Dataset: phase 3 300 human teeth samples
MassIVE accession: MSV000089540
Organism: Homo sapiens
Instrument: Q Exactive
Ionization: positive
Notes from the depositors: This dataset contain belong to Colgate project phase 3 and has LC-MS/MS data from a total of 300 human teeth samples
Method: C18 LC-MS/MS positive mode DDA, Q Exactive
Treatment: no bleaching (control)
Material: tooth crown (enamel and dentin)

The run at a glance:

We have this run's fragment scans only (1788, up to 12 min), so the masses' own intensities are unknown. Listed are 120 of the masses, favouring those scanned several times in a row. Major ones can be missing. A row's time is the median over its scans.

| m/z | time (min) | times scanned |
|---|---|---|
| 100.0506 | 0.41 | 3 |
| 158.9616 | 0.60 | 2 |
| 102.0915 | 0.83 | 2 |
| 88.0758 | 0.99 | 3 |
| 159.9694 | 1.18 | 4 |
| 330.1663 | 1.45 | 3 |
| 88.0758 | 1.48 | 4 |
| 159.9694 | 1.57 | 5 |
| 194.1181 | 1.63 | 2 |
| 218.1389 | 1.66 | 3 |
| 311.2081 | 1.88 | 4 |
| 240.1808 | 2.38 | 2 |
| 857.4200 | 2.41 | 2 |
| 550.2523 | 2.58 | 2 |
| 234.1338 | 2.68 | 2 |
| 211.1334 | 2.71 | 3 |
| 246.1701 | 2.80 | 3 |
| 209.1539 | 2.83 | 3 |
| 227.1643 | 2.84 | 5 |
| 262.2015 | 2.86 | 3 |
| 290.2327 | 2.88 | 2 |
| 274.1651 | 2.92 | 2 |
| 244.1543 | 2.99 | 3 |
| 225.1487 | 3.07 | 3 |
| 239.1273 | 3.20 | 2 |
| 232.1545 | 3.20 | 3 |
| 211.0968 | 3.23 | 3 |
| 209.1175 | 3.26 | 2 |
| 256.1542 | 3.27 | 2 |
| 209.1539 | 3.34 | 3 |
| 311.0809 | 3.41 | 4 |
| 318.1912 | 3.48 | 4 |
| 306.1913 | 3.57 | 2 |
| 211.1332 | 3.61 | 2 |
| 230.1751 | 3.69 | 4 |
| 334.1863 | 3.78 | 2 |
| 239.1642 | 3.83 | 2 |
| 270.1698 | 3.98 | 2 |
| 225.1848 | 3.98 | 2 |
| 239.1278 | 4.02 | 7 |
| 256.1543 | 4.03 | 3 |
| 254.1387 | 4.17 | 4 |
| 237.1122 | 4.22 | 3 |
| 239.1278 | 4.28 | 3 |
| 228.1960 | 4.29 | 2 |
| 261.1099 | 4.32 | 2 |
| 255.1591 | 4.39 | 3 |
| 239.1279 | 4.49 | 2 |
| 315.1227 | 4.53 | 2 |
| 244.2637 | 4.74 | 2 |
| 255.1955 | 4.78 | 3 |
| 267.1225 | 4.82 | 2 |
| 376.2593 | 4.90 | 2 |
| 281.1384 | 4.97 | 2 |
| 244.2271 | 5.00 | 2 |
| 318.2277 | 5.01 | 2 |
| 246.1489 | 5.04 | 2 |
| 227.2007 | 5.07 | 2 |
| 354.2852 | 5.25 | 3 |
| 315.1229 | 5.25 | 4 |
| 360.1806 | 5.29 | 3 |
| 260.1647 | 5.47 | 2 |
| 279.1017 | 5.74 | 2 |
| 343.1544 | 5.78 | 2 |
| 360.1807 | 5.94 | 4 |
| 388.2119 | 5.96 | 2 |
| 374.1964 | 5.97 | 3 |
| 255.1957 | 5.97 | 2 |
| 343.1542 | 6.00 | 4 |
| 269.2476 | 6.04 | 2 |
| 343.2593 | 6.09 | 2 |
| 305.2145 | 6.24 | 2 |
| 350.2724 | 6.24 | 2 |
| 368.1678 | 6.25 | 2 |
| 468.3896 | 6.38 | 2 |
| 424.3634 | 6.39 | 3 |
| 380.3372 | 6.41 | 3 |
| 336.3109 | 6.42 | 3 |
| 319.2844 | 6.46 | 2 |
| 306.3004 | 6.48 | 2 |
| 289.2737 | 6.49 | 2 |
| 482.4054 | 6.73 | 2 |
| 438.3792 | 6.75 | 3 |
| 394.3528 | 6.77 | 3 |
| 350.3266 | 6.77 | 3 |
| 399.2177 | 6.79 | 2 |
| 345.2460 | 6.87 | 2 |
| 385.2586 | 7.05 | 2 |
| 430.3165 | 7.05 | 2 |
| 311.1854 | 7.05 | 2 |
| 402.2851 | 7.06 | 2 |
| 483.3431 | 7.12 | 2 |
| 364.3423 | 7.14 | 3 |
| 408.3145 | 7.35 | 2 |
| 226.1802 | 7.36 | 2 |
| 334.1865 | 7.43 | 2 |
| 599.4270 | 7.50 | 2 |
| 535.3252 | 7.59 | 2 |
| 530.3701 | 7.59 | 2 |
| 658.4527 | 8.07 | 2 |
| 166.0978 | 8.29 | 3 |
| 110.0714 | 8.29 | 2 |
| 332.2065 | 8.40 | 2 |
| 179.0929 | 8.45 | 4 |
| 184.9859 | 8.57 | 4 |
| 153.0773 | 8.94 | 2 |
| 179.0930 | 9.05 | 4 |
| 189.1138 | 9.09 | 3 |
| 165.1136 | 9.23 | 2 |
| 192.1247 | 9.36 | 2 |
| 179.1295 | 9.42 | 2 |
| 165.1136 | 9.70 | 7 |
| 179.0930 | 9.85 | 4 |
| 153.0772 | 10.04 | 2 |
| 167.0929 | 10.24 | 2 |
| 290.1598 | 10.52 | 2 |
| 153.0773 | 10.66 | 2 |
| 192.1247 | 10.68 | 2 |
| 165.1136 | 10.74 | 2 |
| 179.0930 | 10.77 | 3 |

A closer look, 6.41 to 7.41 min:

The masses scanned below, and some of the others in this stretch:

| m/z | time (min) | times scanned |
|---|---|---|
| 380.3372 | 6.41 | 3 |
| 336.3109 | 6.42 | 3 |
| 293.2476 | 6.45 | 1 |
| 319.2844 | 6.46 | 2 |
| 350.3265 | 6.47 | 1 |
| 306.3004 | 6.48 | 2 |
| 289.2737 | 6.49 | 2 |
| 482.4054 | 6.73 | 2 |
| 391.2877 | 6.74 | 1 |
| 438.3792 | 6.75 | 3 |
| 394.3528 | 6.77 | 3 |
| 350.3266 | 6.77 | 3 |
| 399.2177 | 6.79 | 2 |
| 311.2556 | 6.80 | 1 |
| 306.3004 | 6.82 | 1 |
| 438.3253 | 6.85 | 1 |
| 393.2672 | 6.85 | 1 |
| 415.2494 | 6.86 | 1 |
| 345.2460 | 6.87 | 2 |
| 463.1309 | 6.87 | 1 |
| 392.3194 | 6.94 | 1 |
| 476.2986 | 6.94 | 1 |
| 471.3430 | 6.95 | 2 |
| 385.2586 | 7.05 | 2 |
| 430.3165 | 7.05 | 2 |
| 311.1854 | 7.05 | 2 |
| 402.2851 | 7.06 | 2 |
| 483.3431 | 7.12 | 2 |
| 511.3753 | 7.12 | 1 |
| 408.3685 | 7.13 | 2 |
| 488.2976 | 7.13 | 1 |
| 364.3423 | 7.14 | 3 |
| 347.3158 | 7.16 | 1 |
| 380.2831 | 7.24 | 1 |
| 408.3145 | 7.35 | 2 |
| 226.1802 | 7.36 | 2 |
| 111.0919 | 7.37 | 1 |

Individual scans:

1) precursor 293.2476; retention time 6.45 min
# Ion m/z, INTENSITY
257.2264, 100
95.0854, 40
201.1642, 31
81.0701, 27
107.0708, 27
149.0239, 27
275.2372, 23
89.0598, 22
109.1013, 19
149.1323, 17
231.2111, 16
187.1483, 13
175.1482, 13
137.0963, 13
Ion C19H33O2+, likely [M+H]+ of C19H32O2; structure open. Confidence 0.84.
Fragment ions: 275.2372 C19H31O+ (loss of H2O) | 257.2264 C19H29+ (loss of 2 H2O) | 231.2111 C17H27+ (loss of C2H6O2) | 175.1482 C13H19+ (loss of C6H14O2) | 149.1323 C11H17+ (loss of C8H16O2) | 137.0963 C9H13O+ (loss of C10H20O) | 109.1013 C8H13+ (loss of C11H20O2) | 95.0854 C7H11+ (loss of C12H22O2) | 81.0701 C6H9+

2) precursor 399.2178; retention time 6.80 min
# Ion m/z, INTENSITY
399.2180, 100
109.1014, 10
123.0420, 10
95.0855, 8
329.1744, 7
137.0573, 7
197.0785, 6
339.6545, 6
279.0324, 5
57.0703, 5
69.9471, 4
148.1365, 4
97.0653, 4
Tentative composition C24H31O5+.

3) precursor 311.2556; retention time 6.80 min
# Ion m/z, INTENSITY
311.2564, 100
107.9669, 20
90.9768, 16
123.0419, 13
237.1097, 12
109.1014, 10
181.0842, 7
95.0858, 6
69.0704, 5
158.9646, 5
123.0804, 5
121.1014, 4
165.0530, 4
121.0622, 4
Ion formula C17H36NaO3+; adduct and structure open. Another ion of the same compound would help confirm this.

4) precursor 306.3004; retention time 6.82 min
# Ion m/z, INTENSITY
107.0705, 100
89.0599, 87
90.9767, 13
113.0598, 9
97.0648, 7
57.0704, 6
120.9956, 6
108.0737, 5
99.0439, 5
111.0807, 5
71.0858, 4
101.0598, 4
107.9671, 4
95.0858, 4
Tentatively 2-(2-tridecoxyethoxy)ethanol, CCCCCCCCCCCCCOCCOCCO or a related isomer (C17H36O3, [M+NH4]+). Confidence 0.64.
Fragment ions: 111.0807 C7H11O+ | 107.0705 C4H11O3+ (loss of C13H29N) | 101.0598 C5H9O2+ | 97.0648 C6H9O+ | 71.0858 C5H11+ | 57.0704 C4H9+

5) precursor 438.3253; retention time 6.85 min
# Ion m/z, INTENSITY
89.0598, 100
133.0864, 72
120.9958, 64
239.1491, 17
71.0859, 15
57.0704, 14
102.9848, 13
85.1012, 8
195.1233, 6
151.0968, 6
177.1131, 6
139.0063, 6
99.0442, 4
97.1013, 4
Fragments with one fitting formula: 133.0864 C6H13O3+, 89.0598 C4H9O2+, 85.1012 C6H13+, 71.0859 C5H11+, 57.0704 C4H9+. Often a marker: 133.0864 (polyethylene glycol unit), 89.0598 (polyethylene glycol unit); isomers are possible. Formula candidates: C22H48NO5S+, score 0.20. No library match.

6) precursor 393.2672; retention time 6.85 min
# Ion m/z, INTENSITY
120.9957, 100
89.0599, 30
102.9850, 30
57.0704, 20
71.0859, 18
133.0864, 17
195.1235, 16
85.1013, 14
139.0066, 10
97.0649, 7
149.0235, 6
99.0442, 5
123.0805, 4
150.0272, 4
Tentative composition C20H41O5S+. Confidence 0.53.
Fragment ions: 195.1235 C8H19O5+ (loss of C12H22S) | 139.0066 C3H7O4S+ | 123.0805 C8H11O+ | 120.9957 C3H5O3S+ | 102.9850 C3H3O2S+ | 99.0442 C5H7O2+ | 97.0649 C6H9O+ | 85.1013 C6H13+ | 71.0859 C5H11+ | 57.0704 C4H9+

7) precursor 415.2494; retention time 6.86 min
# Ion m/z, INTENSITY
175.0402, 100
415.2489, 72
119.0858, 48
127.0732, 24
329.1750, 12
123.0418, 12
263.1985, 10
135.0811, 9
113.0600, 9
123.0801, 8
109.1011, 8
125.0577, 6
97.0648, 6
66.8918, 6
Tentative composition C20H40NaO5S+. Confidence 0.68.
Fragment ions: 415.2489 C20H40NaO5S+ precursor | 329.1750 C15H30NaO4S+ (loss of C5H10O) | 263.1985 C15H28NaO2+ (loss of C5H12O3S) | 135.0811 C9H11O+ | 127.0732 C5H12NaO2+ | 125.0577 C5H10NaO2+ | 123.0801 C8H11O+ | 123.0418 C5H8NaO2+ | 119.0858 C9H11+ | 113.0600 C6H9O2+ | 109.1011 C8H13+ | 97.0648 C6H9O+

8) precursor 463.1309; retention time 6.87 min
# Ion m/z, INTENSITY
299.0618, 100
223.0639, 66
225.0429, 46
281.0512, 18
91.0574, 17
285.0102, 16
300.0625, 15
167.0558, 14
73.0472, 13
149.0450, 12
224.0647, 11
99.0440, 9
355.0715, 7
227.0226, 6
No formula scored well. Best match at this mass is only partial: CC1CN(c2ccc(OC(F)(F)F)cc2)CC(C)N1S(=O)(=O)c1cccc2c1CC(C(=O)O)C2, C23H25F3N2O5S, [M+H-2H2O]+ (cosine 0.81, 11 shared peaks).

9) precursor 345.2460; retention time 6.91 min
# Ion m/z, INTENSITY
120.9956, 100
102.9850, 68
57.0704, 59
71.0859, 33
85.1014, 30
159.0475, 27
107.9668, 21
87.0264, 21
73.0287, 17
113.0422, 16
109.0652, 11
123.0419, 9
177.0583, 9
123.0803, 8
Tentative composition C19H37O3S+. Confidence 0.65.
Fragment ions: 177.0583 C7H13O3S+ (loss of C12H24) | 159.0475 C7H11O2S+ (loss of C12H26O) | 123.0803 C8H11O+ | 120.9956 C3H5O3S+ | 113.0422 C6H9S+ | 109.0652 C7H9O+ | 102.9850 C3H3O2S+ | 87.0264 C4H7S+ | 85.1014 C6H13+ | 73.0287 C3H5O2+ | 71.0859 C5H11+ | 57.0704 C4H9+

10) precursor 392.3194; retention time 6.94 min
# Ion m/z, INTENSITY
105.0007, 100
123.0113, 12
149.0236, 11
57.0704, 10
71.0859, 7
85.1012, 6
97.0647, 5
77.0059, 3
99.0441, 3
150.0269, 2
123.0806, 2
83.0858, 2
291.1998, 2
Fragments with one fitting formula: 85.1012 C6H13+, 71.0859 C5H11+, 57.0704 C4H9+. Formula candidates: C21H46NO3S+, score 0.16. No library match.

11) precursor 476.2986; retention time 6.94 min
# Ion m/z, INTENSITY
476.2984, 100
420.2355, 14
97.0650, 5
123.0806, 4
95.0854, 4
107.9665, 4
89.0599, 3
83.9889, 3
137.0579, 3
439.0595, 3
Tentative composition C25H43NNaO6+. This scan alone may not settle the call. Confidence 0.85.
Fragment ions: 476.2984 C25H43NNaO6+ precursor | 420.2355 C21H35NNaO6+ (loss of C4H8) | 137.0579 C6H10NaO2+ | 123.0806 C8H11O+ | 97.0650 C6H9O+ | 95.0854 C7H11+

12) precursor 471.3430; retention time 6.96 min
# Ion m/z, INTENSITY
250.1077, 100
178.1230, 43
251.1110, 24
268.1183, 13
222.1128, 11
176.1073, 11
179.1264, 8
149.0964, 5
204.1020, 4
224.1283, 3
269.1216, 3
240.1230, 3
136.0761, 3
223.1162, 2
Tentative composition C25H47N2O6+. Another ion of the same compound would help confirm this. Confidence 0.65.
Fragment ions: 250.1077 C13H16NO4+ | 222.1128 C12H16NO3+ | 204.1020 C12H14NO2+ | 178.1230 C11H16NO+ | 176.1073 C11H14NO+ | 149.0964 C10H13O+

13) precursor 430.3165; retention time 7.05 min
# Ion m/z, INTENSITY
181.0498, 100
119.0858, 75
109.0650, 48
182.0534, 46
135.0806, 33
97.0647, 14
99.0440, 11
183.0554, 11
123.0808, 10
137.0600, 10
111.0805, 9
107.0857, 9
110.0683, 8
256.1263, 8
Tentative composition C23H44NO6+. The call may need more than this one scan. Confidence 0.56.
Fragment ions: 181.0498 C9H9O4+ | 137.0600 C8H9O2+ | 135.0806 C9H11O+ | 123.0808 C8H11O+ | 119.0858 C9H11+ | 111.0805 C7H11O+ | 109.0650 C7H9O+ | 107.0857 C8H11+ | 99.0440 C5H7O2+ | 97.0647 C6H9O+

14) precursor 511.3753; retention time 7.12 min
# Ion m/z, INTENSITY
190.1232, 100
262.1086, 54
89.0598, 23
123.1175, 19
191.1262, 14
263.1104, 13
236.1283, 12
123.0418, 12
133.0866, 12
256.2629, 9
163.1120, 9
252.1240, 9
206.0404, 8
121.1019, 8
Fragments with one fitting formula: 133.0866 C6H13O3+, 123.1175 C9H15+, 121.1019 C9H13+, 89.0598 C4H9O2+. Often a marker: 89.0598 (polyethylene glycol unit); isomers are possible. No formula scored well. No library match.

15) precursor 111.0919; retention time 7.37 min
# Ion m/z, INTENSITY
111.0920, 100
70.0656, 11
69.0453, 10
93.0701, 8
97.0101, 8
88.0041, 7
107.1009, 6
Ion formula C6H11N2+; adduct and structure open. This scan alone may not settle the call.

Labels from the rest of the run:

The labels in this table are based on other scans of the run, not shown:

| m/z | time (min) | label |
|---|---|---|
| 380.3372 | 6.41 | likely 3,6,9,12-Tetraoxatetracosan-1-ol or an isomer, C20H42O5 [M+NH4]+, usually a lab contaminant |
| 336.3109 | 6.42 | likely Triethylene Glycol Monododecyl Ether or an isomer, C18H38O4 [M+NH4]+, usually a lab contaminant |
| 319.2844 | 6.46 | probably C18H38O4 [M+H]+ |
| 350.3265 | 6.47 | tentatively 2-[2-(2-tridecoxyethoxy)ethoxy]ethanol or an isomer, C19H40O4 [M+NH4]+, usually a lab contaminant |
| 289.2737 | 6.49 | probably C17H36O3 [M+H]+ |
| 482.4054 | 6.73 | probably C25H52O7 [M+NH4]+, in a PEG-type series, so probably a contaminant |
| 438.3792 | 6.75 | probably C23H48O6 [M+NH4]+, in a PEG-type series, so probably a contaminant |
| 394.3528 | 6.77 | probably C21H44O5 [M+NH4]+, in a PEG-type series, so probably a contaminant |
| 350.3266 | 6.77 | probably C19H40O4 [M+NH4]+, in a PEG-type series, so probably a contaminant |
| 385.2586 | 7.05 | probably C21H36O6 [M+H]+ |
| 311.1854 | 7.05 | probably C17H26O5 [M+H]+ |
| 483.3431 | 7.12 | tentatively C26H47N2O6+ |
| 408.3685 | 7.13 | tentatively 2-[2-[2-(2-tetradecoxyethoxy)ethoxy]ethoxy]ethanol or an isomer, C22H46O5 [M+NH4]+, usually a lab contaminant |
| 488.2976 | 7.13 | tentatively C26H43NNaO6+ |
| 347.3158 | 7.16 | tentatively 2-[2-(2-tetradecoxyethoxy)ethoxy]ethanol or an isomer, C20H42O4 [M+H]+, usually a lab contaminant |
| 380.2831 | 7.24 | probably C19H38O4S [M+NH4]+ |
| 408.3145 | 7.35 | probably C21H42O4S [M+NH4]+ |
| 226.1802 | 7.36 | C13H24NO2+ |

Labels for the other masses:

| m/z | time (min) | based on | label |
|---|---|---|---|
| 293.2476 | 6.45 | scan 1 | probably C19H32O2 [M+H]+ |
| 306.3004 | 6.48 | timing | probably [M+NH4]+ of the molecule that gives 289.2737 (C17H36O3) |
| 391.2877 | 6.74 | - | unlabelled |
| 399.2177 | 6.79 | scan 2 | tentatively C24H31O5+ |
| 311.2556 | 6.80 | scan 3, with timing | probably [M+Na]+ of the molecule that gives 306.3004 (tentatively 2-(2-tridecoxyethoxy)ethanol or an isomer), usually a lab contaminant |
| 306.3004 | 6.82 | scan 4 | tentatively 2-(2-tridecoxyethoxy)ethanol or an isomer, C17H36O3 [M+NH4]+, usually a lab contaminant |
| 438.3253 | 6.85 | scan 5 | unlabelled |
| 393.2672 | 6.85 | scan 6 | tentatively C20H41O5S+ |
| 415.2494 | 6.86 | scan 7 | tentatively C20H40NaO5S+ |
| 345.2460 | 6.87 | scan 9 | tentatively C19H37O3S+ |
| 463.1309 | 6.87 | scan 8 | unlabelled |
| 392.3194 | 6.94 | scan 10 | unlabelled |
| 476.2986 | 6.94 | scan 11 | tentatively C25H43NNaO6+ |
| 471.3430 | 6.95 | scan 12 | tentatively C25H47N2O6+ |
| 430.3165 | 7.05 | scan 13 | tentatively C23H44NO6+ |
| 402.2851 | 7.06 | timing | probably [M+NH4]+ of the molecule that gives 385.2586 (C21H36O6) |
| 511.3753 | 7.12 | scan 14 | unlabelled |
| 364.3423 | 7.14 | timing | probably [M+NH4]+ of the molecule that gives 347.3158 (tentatively 2-[2-(2-tetradecoxyethoxy)ethoxy]ethanol or an isomer), usually a lab contaminant |
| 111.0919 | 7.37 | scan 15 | probably C6H11N2+ |

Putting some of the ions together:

- At 6.49 min, 2 masses probably come from one molecule, C17H36O3: 289.2737 [M+H]+ and 306.3004 [M+NH4]+.
- At 6.82 min, 2 masses probably come from one molecule, tentatively 2-(2-tridecoxyethoxy)ethanol or an isomer (C17H36O3), usually a lab contaminant: 306.3004 [M+NH4]+ and 311.2556 [M+Na]+.
- At 7.05 min, 2 masses probably come from one molecule, C21H36O6: 385.2586 [M+H]+ and 402.2851 [M+NH4]+.
- At 7.16 min, 2 masses probably come from one molecule, tentatively 2-[2-(2-tetradecoxyethoxy)ethoxy]ethanol or an isomer (C20H42O4), usually a lab contaminant: 347.3158 [M+H]+ and 364.3423 [M+NH4]+.